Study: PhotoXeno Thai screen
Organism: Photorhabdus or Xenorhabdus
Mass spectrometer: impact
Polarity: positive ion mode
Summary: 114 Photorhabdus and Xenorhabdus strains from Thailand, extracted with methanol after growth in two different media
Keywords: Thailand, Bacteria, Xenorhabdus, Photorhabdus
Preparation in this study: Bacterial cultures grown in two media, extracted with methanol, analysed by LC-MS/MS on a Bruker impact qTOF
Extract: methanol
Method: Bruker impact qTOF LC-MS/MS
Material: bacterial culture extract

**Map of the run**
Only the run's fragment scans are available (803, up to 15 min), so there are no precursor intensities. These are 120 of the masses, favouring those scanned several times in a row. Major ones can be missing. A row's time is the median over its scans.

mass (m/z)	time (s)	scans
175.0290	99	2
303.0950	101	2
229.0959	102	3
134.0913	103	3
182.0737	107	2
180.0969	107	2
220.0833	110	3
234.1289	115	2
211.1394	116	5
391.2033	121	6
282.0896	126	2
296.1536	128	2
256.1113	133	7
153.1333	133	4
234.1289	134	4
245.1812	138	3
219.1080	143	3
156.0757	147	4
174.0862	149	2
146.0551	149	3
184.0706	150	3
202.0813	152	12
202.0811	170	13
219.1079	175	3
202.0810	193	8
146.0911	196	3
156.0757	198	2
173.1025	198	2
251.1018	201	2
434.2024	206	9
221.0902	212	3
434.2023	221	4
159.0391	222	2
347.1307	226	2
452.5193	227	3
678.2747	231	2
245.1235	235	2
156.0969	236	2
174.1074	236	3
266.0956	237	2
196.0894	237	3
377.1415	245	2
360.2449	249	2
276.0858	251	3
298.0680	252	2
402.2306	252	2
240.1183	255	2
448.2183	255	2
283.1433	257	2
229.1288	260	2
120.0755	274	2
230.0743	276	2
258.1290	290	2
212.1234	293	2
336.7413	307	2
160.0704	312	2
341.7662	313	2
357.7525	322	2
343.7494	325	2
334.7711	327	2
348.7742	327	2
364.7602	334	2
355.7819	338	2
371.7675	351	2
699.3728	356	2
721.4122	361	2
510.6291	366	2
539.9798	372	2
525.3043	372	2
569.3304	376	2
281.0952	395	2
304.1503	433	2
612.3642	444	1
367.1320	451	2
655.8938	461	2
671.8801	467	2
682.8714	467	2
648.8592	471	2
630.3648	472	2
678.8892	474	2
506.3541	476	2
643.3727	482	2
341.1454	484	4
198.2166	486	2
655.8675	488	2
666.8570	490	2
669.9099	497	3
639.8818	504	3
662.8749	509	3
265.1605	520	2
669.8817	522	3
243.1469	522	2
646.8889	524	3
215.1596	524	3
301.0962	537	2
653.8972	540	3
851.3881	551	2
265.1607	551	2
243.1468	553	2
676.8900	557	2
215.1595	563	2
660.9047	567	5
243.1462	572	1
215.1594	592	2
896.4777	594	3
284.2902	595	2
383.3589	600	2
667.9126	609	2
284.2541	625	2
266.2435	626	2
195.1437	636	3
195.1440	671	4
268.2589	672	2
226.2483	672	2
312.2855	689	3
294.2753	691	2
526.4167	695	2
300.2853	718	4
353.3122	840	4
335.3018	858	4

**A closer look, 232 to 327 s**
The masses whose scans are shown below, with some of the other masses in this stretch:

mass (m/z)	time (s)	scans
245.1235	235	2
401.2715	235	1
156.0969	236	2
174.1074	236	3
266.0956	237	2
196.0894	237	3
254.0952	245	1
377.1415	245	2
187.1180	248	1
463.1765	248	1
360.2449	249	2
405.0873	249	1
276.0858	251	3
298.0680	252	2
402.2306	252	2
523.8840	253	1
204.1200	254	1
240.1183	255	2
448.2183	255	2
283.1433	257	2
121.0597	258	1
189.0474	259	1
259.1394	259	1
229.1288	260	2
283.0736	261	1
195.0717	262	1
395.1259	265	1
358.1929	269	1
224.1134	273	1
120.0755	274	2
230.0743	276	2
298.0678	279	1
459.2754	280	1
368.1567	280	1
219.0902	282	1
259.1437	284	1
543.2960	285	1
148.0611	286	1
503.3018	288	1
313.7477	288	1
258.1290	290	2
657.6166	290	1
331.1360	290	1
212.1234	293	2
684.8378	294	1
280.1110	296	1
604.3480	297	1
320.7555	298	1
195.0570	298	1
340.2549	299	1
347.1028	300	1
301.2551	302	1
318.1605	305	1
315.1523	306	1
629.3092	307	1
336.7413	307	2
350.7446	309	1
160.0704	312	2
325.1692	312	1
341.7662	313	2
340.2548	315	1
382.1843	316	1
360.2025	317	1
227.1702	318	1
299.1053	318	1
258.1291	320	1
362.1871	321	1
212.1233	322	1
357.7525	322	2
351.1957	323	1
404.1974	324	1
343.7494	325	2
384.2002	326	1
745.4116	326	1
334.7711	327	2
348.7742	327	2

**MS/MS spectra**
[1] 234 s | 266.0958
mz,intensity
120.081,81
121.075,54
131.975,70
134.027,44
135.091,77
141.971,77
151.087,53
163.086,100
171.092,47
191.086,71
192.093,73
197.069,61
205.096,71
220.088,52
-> Tentative formulas, best first: C12H16N3O2S+ 0.27. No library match.

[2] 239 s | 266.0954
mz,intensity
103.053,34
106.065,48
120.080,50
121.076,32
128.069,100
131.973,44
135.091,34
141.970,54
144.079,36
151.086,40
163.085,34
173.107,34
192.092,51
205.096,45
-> Tentative formulas, best first: C12H16N3O2S+ 0.46. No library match.

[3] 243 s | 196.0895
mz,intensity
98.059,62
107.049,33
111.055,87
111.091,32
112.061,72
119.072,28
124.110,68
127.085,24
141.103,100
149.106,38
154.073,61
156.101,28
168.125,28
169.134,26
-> Formula: undetermined. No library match.

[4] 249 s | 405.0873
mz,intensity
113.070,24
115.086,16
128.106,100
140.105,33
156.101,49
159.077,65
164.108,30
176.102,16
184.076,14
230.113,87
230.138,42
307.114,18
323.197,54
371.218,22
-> Losses from the precursor: H3PO4 to 307.114. Tentatively CSSCCNC(=O)CCNC(=O)C(O)C(C)(C)COP(=O)(O)O (C12H25N2O7PS2, [M+H]+). This scan alone may not settle the call. Estimated probability 0.61.
Candidates for C12H25N2O7PS2 [M+H]+, with the chance of each:
  CSSCCNC(=O)CCNC(=O)C(O)C(C)(C)COP(=O)(O)O (61%)
  none of these (39%)

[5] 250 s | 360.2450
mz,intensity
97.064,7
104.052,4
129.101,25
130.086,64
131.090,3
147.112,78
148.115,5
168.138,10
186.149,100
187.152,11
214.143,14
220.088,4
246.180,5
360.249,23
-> Tentative formulas, best first: C17H34N3O5+ 0.15. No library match.

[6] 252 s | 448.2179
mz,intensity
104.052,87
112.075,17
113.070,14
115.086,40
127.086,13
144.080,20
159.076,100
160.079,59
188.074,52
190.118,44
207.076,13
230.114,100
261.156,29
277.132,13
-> By mass alone: 115.086 C5H11N2O+. Formula: undetermined. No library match.

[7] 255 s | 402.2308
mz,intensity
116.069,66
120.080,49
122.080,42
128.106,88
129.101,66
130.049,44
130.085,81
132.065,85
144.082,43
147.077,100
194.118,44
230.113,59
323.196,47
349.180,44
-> Ion C17H32N5O6+, likely [M+H]+ of C17H31N5O6; structure open. This scan alone may not settle the call. Estimated probability 0.88.

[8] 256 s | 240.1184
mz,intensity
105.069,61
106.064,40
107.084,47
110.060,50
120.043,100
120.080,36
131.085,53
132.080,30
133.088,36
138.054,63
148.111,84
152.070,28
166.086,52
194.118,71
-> Ion C12H18NO4+, likely [M+H]+ of C12H17NO4; structure open. This scan alone may not settle the call. Estimated probability 0.73.
Candidates for C12H17NO4 [M+H]+, with the chance of each:
  CC1=C(C(=O)O)C(C(C)C)C(C(=O)O)=C(C)N1 (11%)
  CCCC1C(C(=O)O)=C(C)NC(C)=C1C(=O)O (7%)
  none of these (82%)

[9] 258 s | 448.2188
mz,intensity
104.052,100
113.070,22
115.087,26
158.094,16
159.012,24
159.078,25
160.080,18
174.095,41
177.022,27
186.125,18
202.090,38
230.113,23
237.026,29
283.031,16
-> By mass alone: 115.087 C5H11N2O+. Formula: undetermined. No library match.

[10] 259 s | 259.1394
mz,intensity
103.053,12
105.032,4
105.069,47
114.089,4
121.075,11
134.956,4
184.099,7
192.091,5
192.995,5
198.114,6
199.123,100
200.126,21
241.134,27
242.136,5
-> Tentative formulas, best first: C15H19N2O2+ 0.49. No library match.

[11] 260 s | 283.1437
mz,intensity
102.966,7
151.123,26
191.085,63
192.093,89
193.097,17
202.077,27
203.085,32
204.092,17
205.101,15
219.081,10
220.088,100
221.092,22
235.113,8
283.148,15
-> Reads as calcium adduct ion (CaC10H27O6+). Estimated probability 0.76.

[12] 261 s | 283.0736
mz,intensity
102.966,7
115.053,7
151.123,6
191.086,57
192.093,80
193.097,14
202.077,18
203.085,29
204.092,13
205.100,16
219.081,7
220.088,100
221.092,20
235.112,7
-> Reads as calcium adduct ion (CaC14H15N2O2+). Estimated probability 0.64.

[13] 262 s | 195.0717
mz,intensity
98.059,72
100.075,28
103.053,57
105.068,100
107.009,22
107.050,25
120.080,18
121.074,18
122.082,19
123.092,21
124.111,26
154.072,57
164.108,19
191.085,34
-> Formula: undetermined. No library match.

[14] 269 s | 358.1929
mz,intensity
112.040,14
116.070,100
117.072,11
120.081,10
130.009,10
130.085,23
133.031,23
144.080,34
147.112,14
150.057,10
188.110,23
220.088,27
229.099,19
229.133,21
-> By mass alone: 116.070 C5H10NO2+, 112.040 C5H6NO2+. Formula: undetermined. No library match.

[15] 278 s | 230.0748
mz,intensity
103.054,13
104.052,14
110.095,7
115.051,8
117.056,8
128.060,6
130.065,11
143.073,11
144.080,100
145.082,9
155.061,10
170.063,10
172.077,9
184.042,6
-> Tentative formulas, best first: C12H12N3S+ 0.09. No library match.

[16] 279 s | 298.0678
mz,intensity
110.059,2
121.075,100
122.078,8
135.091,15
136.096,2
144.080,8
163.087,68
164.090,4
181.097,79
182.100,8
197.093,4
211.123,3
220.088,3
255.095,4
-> Formula: undetermined. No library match.

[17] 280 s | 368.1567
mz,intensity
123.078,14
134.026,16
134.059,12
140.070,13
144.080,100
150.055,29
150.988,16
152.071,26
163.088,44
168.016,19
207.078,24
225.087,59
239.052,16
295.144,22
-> Ion formula probably C18H23N3NaO4+. Another ion of the same compound would help confirm this. Estimated probability 0.71.

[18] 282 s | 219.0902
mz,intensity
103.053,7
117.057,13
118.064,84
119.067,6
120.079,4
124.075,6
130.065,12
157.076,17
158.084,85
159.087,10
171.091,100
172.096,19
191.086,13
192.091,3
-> Ion formula probably C15H11N2+.

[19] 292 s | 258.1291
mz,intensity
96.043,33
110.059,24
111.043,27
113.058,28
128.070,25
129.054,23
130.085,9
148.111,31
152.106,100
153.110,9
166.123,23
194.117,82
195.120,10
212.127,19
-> Ion C12H20NO5+, likely [M+H]+ of C12H19NO5; structure open. Estimated probability 0.73.

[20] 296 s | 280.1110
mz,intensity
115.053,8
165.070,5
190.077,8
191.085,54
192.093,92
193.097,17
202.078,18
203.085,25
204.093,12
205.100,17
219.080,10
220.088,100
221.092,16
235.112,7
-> Losses from the precursor: C2H4O2 to 220.088. Ion formula probably C12H19NNaO5+. Another ion of the same compound would help confirm this. Some main peaks are unassigned, so the spectrum may be mixed.

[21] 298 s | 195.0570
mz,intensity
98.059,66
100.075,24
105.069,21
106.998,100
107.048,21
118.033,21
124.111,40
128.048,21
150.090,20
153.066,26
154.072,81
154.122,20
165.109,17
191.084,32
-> Formula: undetermined. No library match.

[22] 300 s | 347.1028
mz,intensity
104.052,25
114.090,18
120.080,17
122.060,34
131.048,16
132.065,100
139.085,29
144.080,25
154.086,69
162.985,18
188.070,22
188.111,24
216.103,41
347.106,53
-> Tentative formulas, best first: C17H19N2O4S+ 0.25. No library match.

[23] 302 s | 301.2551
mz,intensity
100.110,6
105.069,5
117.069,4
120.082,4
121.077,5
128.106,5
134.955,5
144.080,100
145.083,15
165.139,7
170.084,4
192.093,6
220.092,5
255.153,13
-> By mass alone: 100.110 C6H14N+. Formula: undetermined. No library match.

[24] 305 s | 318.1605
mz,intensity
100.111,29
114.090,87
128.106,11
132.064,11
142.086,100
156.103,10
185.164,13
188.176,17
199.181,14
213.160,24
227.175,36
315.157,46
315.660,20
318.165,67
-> By mass alone: 156.103 C8H14NO2+, 132.064 C5H10NO3+, 100.111 C6H14N+. Formula: undetermined. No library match.

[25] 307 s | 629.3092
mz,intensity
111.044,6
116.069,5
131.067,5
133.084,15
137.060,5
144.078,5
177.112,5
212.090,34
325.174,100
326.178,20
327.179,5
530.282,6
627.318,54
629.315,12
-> Tentatively HO-PEG13-OH, OCCOCCOCCOCCOCCOCCOCCOCCOCCOCCOCCOCCOCCO (C26H54O14, [M+K]+). Another ion of the same compound would help confirm this. Estimated probability 0.51.

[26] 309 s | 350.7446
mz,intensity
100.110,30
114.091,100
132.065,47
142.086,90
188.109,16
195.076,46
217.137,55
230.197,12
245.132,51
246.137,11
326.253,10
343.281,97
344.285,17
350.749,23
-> By mass alone: 100.110 C6H14N+. Formula: undetermined. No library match.

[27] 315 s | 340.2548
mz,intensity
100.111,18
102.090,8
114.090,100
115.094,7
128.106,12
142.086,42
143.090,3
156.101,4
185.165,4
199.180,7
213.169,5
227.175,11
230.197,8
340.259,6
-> By mass alone: 100.111 C6H14N+. Tentative formulas, best first: C18H34N3O3+ 0.08. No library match.

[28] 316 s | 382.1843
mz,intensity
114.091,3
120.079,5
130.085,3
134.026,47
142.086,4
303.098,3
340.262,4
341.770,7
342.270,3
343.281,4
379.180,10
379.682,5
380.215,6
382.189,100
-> Ion formula probably C19H28NO7+. This scan alone may not settle the call.

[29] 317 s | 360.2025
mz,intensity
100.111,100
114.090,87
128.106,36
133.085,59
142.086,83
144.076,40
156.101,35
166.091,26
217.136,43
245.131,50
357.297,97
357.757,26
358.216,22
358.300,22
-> By mass alone: 100.111 C6H14N+. Formula: undetermined. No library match.

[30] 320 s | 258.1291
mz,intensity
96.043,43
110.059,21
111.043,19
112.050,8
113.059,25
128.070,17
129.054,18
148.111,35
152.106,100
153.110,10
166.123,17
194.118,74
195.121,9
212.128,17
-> Ion C12H20NO5+, likely [M+H]+ of C12H19NO5; structure open. Estimated probability 0.73.

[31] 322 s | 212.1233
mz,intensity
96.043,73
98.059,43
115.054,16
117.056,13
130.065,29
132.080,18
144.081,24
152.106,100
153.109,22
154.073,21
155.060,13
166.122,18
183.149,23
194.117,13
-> Formula: undetermined. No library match.

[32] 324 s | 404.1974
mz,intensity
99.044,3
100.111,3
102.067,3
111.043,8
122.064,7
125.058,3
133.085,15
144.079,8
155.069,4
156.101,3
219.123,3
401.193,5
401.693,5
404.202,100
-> By mass alone: 100.111 C6H14N+. Tentative formulas, best first: C21H30N3O3S+ 0.16. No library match.

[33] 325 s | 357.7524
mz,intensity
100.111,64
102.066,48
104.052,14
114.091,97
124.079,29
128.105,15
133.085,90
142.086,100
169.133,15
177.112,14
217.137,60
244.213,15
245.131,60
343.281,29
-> By mass alone: 100.111 C6H14N+. Formula: undetermined. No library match.

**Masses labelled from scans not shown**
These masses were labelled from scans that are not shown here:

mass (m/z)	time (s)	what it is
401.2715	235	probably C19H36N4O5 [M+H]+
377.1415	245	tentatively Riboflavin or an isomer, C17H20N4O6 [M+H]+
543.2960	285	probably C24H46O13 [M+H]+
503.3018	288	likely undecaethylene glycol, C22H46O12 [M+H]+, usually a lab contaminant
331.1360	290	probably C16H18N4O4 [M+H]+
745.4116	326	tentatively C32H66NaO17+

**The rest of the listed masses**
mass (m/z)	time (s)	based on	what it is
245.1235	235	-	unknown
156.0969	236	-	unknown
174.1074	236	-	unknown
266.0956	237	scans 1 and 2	unknown
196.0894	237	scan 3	unknown
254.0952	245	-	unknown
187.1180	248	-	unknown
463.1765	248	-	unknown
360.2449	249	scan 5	unknown
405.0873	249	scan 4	tentatively CSSCCNC(=O)CCNC(=O)C(O)C(C)(C)COP(=O)(O)O, C12H25N2O7PS2 [M+H]+
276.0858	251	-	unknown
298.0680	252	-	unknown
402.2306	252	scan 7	probably C17H31N5O6 [M+H]+
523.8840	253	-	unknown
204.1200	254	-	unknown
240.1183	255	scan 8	probably C12H17NO4 [M+H]+
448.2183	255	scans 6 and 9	unknown
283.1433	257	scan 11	probably a calcium adduct ion
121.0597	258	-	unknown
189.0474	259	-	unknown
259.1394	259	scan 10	unknown
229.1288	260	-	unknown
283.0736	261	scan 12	probably a calcium adduct ion
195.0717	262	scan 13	unknown
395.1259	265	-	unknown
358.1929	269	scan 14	unknown
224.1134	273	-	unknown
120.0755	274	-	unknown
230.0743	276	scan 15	unknown
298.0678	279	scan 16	unknown
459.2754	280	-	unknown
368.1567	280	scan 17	tentatively C18H23N3NaO4+
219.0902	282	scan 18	tentatively C15H11N2+
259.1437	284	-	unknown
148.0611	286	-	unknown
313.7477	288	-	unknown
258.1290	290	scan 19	probably C12H19NO5 [M+H]+
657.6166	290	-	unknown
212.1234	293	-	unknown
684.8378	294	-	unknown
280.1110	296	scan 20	tentatively C12H19NNaO5+ (the spectrum may be mixed)
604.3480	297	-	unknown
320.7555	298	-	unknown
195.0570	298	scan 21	unknown
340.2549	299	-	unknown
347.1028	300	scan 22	unknown
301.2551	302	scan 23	unknown
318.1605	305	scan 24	unknown
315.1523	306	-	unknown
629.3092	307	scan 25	tentatively HO-PEG13-OH, C26H54O14 [M+K]+, usually a lab contaminant
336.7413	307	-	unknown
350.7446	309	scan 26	unknown
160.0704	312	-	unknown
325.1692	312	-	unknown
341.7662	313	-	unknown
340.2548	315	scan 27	unknown
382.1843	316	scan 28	tentatively C19H28NO7+
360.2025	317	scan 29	unknown
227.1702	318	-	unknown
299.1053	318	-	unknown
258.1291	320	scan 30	probably C12H19NO5 [M+H]+
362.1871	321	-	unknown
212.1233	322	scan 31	unknown
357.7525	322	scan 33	unknown
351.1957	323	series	probably a PEG-type polymer or detergent, in a series 44.026 Da apart in neutral mass
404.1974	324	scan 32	unknown
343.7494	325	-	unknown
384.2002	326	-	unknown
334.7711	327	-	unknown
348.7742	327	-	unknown